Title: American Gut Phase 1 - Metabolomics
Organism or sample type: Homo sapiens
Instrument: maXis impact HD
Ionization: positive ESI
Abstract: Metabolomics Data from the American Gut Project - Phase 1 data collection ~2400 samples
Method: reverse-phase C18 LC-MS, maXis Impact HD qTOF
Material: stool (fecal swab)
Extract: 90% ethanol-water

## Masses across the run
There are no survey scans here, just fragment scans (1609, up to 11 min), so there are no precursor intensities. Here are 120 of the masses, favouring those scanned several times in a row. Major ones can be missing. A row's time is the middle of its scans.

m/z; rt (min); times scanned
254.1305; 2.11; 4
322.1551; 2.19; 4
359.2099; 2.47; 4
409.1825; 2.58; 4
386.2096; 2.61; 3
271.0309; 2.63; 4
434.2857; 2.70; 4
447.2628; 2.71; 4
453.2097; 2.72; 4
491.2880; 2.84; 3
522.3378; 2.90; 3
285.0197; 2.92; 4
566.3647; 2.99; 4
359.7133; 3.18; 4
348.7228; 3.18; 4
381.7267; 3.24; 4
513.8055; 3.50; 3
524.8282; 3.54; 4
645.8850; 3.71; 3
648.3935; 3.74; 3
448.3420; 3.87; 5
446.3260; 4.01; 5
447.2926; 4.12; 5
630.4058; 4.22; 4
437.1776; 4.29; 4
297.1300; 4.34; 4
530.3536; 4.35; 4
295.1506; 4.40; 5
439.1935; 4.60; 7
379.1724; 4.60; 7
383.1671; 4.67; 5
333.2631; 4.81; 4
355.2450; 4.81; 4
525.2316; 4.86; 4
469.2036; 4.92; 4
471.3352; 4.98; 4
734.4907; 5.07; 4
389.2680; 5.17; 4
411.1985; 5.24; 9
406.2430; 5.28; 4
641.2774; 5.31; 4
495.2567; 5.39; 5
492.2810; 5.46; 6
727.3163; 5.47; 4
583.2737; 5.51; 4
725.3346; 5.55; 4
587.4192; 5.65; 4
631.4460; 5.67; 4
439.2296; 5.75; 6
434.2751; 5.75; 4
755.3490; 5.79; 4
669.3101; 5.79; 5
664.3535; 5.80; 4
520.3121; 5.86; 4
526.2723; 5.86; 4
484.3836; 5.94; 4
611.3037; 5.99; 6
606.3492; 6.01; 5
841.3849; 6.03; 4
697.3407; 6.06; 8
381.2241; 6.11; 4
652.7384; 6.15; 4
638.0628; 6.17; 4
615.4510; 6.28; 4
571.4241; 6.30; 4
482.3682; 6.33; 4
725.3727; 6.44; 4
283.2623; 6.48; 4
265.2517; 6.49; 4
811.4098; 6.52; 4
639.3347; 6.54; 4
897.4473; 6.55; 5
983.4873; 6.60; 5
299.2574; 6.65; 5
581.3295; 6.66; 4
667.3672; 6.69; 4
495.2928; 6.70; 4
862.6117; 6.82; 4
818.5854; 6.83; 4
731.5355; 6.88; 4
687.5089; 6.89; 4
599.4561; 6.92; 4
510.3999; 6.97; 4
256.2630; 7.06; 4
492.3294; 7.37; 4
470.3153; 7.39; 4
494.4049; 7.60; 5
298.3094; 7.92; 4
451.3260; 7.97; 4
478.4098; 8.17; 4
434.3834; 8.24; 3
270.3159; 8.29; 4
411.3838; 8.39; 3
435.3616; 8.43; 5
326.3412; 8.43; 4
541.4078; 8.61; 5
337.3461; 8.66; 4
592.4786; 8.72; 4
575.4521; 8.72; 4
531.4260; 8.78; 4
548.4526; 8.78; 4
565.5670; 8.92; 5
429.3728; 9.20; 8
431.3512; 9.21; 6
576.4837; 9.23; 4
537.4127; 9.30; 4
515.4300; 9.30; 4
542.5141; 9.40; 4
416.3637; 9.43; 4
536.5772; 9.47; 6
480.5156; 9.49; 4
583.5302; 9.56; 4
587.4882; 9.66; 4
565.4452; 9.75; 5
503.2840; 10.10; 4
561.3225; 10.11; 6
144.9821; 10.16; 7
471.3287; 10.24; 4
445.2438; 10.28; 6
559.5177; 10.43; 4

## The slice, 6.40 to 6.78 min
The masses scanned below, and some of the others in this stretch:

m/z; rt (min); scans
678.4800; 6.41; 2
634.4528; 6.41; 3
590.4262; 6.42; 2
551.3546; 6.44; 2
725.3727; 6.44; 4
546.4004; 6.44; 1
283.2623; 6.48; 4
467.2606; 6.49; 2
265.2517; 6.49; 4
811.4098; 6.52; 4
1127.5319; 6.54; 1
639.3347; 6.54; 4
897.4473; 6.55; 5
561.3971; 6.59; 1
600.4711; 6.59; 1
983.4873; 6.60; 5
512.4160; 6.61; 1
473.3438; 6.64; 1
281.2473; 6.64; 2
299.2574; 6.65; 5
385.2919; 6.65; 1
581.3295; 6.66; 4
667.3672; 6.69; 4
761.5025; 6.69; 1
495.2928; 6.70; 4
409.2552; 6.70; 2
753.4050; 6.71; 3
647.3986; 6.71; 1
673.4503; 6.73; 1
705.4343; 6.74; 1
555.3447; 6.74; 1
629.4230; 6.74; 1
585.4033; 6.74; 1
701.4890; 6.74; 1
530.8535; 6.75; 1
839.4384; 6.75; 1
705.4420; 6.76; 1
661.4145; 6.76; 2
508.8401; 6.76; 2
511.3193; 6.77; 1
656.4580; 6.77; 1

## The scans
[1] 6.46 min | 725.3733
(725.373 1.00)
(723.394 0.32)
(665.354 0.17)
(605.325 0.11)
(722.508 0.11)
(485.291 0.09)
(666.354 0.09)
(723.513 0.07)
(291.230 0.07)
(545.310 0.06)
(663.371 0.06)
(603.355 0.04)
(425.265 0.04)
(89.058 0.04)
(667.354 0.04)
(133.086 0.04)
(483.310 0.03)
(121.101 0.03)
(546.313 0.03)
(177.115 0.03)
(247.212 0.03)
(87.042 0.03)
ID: Best ion formula, uncertain: C35H58NaO14+. A better scan would help confirm this.
Peak assignments:
725.373 precursor
666.354 C33H55NaO12+•
665.354 C35H53O12+
663.371 C34H56NaO11+ (CH2O3 lost)
605.325 C31H50NaO10+
545.310 C29H46NaO8+
483.310 C28H44NaO5+
425.265 C25H38NaO4+
133.086 C6H13O3+
121.101 C9H13+

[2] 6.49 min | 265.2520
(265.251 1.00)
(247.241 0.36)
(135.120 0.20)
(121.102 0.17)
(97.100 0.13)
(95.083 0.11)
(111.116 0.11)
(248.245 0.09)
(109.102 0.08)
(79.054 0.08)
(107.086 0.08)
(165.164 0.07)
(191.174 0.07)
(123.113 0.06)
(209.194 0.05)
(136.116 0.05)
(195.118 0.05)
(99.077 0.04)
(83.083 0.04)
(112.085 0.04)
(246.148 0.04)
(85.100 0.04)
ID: Ion formula C18H33O+; adduct and structure open. A better scan would help confirm this.

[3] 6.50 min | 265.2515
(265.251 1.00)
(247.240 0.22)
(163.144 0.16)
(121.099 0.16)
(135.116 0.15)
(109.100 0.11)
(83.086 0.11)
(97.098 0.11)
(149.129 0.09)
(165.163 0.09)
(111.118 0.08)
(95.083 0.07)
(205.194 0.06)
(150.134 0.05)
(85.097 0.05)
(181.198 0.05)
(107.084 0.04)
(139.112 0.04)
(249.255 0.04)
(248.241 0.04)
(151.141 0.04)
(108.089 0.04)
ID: Best ion formula, uncertain: C18H33O+.

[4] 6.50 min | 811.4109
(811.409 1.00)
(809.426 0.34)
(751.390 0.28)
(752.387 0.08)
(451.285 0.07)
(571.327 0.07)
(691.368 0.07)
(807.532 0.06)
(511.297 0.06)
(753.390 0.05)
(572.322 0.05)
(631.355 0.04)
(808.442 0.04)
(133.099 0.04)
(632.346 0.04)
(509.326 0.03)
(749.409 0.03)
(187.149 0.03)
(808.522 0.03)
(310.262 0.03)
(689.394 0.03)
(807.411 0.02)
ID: Best ion formula, uncertain: C39H64NaO16+. A better scan would help confirm this.

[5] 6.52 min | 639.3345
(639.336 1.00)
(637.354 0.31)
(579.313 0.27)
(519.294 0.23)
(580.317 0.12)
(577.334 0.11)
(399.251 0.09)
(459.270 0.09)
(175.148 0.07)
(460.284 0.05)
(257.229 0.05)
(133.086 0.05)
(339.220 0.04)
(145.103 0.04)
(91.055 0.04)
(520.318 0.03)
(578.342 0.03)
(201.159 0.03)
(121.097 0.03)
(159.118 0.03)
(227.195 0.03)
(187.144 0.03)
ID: Best ion formula, uncertain: C31H52NaO12+. A better scan would help confirm this.
Peak assignments:
639.336 precursor
579.313 C29H48NaO10+ (C2H4O2 lost)
578.342 C30H51NaO9+•
577.334 C30H50NaO9+ (CH2O3 lost)
459.270 C25H40NaO6+
399.251 C23H36NaO4+
175.148 C13H19+
133.086 C6H13O3+
91.055 C7H7+

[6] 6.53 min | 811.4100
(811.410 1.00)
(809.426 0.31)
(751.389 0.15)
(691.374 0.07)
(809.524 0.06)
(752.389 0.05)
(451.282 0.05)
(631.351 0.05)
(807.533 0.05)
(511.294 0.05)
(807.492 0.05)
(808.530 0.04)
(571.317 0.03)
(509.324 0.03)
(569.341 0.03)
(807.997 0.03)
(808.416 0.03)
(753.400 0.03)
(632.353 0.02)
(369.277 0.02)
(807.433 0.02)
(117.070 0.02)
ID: Best ion formula, uncertain: C39H64NaO16+. A better scan would help confirm this.

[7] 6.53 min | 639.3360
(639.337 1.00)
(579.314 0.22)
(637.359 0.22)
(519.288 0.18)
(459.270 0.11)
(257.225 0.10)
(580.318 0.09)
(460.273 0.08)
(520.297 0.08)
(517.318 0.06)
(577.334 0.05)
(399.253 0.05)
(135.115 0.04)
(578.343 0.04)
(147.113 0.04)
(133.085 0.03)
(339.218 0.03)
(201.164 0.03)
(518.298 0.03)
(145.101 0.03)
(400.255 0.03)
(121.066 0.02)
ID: Best ion formula, uncertain: C31H52NaO12+. A better scan would help confirm this.
Peak assignments:
639.337 precursor
579.314 C29H48NaO10+ (C2H4O2 lost)
578.343 C30H51NaO9+•
577.334 C30H50NaO9+ (CH2O3 lost)
520.297 C27H45NaO8+•
517.318 C23H49O12+
459.270 C25H40NaO6+
201.164 C15H21+
145.101 C11H13+
133.085 C6H13O3+
121.066 C8H9O+

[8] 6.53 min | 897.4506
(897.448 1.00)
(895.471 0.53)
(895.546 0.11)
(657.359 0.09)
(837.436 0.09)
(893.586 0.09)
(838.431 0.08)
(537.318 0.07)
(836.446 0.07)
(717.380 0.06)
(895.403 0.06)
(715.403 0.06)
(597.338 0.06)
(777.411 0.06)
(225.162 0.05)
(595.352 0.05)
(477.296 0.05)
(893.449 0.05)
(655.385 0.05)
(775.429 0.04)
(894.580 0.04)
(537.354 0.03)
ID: Best ion formula, uncertain: C43H70NaO18+. A better scan would help confirm this.

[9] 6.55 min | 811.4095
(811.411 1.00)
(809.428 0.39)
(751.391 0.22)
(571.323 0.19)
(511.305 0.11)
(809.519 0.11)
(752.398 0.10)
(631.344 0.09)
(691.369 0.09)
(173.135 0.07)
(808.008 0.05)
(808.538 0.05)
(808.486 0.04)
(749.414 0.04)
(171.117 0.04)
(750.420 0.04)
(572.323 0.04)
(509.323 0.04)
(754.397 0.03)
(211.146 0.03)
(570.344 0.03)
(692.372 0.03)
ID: Best ion formula, uncertain: C41H63O16+. A better scan would help confirm this.
Structure candidates for C41H62O16 [M+H]+, most likely first:
CCOCC1C2(C)CCC3C(C)(C(OC(C)=O)C(OC(C)=O)C4(C)C3(O)CC(C)C3OC34C(=O)OC)C2C(OC(C)=O)C(OC(C)=O)C1(COC)C(C)OC(C)=O, p=6%
CCOCC1(C(C)OC(C)=O)C(OC(C)=O)C(OC(C)=O)C2C(C)(CCC3C2(C)C(OC(C)=O)C(OC(C)=O)C2(C)C3(O)CC(C)C3OC32C(=O)OC)C1COC, p=6%
other, p=88%
Peak assignments:
811.411 precursor
751.391 C39H59O14+ (C2H4O2 lost)
750.420 C40H62O13+•
749.414 C40H61O13+ (CH2O3 lost)
691.369 C37H55O12+
631.344 C35H51O10+
571.323 C33H47O8+
511.305 C31H43O6+
509.323 C32H45O5+
171.117 C13H15+

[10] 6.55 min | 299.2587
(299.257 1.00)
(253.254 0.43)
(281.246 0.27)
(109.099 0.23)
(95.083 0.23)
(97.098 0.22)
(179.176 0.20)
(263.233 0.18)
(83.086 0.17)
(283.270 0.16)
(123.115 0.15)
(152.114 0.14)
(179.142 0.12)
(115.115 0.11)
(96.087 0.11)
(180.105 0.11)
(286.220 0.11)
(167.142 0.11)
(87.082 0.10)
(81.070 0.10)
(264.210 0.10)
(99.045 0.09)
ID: Best ion formula, uncertain: C18H35O3+.

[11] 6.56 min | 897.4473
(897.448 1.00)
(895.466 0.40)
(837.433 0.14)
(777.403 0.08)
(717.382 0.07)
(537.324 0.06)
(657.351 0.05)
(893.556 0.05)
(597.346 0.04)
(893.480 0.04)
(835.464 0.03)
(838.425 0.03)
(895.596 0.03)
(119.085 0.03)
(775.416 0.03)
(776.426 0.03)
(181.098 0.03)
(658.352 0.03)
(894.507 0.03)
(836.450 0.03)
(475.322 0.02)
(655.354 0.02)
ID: Best ion formula, uncertain: C43H70NaO18+. A better scan would help confirm this.

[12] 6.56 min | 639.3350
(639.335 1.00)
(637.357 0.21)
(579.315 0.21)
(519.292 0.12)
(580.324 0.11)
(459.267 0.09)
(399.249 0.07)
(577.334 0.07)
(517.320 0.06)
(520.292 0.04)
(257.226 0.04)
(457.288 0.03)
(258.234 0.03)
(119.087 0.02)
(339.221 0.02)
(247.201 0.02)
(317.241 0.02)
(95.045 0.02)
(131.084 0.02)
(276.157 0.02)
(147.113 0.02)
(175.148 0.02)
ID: Best ion formula, uncertain: C31H52NaO12+. A better scan would help confirm this.
Peak assignments:
639.335 precursor
577.334 C30H50NaO9+ (CH2O3 lost)
517.320 C23H49O12+
399.249 C23H36NaO4+
258.234 C19H30+•
257.226 C19H29+
247.201 C15H28NaO+
175.148 C13H19+
131.084 C10H11+

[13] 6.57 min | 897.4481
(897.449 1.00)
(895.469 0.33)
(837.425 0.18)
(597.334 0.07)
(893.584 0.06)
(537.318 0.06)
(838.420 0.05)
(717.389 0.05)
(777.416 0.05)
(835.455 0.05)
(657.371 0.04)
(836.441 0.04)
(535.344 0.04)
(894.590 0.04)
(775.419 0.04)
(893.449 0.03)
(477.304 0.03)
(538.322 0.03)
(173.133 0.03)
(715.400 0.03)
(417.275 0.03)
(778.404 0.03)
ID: Best ion formula, uncertain: C43H70NaO18+. A better scan would help confirm this.

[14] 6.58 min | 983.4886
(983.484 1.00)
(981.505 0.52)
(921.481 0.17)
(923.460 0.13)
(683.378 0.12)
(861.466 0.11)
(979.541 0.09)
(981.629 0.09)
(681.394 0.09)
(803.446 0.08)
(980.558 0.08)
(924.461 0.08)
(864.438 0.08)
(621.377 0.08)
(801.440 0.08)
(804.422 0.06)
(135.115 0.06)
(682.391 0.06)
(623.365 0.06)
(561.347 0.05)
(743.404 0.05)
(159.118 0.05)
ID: Best ion formula, uncertain: C47H76NaO20+. A better scan would help confirm this.
Peak assignments:
983.484 precursor
923.460 C45H72NaO18+ (C2H4O2 lost)
921.481 C46H74NaO17+ (CH2O3 lost)
864.438 C41H68O19+•
804.422 C41H65NaO14+•
803.446 C40H67O16+
681.394 C38H58NaO9+
623.365 C30H55O13+
621.377 C36H54NaO7+
561.347 C25H53O13+

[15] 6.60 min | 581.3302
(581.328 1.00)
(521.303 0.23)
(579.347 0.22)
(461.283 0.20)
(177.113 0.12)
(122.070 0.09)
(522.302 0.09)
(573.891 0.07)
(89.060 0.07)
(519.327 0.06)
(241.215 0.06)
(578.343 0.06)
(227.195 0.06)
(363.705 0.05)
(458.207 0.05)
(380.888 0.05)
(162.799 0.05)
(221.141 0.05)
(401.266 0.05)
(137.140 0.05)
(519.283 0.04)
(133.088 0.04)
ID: Best ion formula, uncertain: C31H49O10+. A better scan would help confirm this.

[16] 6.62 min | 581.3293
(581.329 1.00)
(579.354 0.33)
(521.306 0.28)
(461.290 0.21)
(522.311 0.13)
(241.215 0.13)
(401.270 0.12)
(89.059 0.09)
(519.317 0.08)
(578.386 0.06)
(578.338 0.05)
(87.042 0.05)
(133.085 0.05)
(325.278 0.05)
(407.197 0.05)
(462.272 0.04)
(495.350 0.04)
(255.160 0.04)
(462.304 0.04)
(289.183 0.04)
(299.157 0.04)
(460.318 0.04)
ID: Best ion formula, uncertain: C31H49O10+. A better scan would help confirm this.

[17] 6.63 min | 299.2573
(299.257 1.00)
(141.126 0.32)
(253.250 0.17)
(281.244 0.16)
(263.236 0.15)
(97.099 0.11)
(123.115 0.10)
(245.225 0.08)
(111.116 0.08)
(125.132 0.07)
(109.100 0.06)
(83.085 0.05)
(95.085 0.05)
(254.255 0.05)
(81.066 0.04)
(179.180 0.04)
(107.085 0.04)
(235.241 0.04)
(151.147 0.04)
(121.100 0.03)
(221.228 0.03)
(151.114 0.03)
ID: Ion formula C18H35O3+; adduct and structure open. A better scan would help confirm this.

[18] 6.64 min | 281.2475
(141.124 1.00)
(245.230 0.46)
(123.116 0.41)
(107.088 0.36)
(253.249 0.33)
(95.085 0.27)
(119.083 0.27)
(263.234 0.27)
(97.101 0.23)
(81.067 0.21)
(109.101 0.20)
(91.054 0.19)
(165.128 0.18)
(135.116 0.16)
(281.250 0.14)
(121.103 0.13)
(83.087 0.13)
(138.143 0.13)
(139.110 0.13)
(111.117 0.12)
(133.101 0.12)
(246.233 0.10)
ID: Ion formula C18H33O2+; adduct and structure open.

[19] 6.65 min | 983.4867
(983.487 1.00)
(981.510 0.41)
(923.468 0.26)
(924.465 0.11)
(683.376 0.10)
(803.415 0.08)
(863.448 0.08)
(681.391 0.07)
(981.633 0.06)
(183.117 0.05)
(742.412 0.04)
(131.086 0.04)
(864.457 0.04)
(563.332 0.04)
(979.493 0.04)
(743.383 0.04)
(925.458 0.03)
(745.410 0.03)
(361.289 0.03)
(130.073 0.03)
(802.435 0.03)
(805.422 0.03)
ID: Best ion formula, uncertain: C47H76NaO20+. A better scan would help confirm this.

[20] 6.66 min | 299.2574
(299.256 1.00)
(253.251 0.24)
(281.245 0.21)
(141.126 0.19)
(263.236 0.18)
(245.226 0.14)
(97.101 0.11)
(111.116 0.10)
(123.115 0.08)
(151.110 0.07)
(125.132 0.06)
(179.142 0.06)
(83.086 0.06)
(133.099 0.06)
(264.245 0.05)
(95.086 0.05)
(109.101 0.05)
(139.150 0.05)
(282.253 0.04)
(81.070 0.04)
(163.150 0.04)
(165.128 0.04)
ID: Likely formula C18H34O3 ([M+H]+, ion C18H35O3+).
Structure candidates for C18H34O3 [M+H]+, most likely first:
10-Oxooctadecanoic acid, CCCCCCCCC(=O)CCCCCCCCC(=O)O, p=26%
FA 18:1+1O, CCCCCCCCC1OC1CCCCCCCC(=O)O, p=5%
other, p=69%
Peak assignments:
299.256 precursor
263.236 C18H31O+ (2 H2O lost)
253.251 C17H33O+ (CH2O2 lost)
245.226 C18H29+ (3 H2O lost)
141.126 C9H17O+
125.132 C9H17+
111.116 C8H15+
109.101 C8H13+
97.101 C7H13+
95.086 C7H11+
83.086 C6H11+
81.070 C6H9+

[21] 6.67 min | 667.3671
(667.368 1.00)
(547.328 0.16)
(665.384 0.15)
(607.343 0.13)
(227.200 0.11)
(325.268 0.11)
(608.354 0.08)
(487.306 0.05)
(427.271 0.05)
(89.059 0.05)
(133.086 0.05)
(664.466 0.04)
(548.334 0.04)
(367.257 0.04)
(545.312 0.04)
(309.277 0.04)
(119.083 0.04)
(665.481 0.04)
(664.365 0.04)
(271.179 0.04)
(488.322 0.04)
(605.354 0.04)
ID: Losses from the precursor: C2H4O2 to 607.343. Low-mass fragments fit 89.059 C4H9O2+.

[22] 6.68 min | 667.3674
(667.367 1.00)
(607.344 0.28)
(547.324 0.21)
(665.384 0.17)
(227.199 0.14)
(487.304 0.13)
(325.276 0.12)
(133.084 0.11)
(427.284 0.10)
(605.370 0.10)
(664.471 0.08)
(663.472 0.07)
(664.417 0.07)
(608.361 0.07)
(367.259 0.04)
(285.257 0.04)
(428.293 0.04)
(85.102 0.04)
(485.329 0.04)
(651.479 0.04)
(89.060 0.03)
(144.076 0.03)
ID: Losses from the precursor: C2H4O2 to 607.344, C6H12O6 to 487.304. Low-mass fragments fit 144.076 C5H10N3O2+, 89.060 C4H9O2+, 85.102 C6H13+.

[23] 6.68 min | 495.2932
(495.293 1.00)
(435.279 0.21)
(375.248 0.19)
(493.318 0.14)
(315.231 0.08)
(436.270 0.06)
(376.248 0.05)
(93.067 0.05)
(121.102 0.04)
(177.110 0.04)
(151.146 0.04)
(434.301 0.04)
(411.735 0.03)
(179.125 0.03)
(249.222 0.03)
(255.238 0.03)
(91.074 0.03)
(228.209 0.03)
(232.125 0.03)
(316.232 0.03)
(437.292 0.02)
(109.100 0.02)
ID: Best ion formula, uncertain: C25H44NaO8+. A better scan would help confirm this.

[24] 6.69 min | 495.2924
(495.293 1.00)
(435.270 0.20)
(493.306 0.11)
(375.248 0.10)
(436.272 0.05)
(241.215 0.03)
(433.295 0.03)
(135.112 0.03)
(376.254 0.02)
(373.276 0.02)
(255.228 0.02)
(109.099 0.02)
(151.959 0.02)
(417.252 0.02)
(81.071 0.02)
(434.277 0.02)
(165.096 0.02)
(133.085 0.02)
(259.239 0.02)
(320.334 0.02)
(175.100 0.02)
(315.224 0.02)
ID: Best ion formula, uncertain: C25H44NaO8+.
Peak assignments:
495.293 precursor
435.270 C23H40NaO6+ (C2H4O2 lost)
375.248 C21H36NaO4+
241.215 C15H29O2+
133.085 C6H13O3+

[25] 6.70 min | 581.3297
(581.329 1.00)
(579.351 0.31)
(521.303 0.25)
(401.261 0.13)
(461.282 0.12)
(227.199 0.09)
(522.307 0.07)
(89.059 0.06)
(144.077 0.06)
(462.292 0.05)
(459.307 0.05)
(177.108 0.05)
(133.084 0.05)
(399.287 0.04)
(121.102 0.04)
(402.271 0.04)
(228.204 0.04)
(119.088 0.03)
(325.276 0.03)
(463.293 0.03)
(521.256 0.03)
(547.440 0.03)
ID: Best ion formula, uncertain: C29H50NaO10+. A better scan would help confirm this.

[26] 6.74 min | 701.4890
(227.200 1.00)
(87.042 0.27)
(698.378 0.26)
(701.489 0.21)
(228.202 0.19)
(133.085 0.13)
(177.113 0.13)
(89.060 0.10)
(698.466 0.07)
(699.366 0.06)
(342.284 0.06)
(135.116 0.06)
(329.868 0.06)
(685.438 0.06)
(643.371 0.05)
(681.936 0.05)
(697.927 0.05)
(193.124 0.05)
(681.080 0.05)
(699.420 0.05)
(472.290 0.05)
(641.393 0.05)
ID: [M+NH4]+ of C34H66O13; a weak lead is CCCCCCCCCCCC(=O)OCCOCCOCCOCCOCCOCCOCCOCCOCCOCCOC(C)=O or something close to it. What was isolated is the M+1 isotope of that ion.

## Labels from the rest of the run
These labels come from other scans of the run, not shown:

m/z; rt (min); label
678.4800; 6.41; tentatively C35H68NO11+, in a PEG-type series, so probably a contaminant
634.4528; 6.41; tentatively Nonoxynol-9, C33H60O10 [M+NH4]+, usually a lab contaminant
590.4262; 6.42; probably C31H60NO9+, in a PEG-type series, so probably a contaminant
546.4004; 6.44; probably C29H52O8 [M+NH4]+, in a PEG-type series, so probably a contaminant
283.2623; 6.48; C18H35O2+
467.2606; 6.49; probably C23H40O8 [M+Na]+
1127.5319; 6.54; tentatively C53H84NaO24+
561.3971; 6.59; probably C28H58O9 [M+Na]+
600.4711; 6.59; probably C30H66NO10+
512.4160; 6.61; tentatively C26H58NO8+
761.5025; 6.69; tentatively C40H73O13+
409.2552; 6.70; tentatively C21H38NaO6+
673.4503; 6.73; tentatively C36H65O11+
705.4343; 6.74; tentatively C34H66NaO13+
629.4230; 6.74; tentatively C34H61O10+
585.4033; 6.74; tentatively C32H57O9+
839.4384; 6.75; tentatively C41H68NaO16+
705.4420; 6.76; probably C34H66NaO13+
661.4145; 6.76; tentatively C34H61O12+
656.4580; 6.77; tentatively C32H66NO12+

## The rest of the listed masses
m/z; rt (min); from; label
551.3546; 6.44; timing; probably [M+Na]+ of the molecule that gives 546.4004 (C29H52O8), in a PEG-type series, so probably a contaminant
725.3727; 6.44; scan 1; tentatively C35H58NaO14+
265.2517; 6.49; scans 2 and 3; probably C18H33O+
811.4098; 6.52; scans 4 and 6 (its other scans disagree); tentatively C39H64NaO16+
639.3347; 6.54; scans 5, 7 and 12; tentatively C31H52NaO12+
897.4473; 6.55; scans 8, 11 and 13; tentatively C43H70NaO18+
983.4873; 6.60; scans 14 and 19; tentatively C47H76NaO20+
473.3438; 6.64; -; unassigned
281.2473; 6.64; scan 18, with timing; probably [M+H-H2O]+ of the molecule that gives 299.2574 (C18H34O3)
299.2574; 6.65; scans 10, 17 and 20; probably C18H34O3 [M+H]+
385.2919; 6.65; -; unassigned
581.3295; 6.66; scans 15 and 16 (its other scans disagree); tentatively C31H49O10+
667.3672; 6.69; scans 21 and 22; unassigned
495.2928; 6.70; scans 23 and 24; tentatively C25H44NaO8+
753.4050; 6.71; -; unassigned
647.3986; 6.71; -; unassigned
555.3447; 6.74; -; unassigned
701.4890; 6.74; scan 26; perhaps an isotope peak of C34H70NO13+
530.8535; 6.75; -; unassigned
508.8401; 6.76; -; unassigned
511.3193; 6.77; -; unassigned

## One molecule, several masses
- At 6.44 min, 2 masses probably come from one molecule, C29H52O8, in a PEG-type series, so probably a contaminant: 546.4004 [M+NH4]+ and 551.3546 [M+Na]+.
- At 6.65 min, 2 masses probably come from one molecule, C18H34O3: 299.2574 [M+H]+ and 281.2473 [M+H-H2O]+.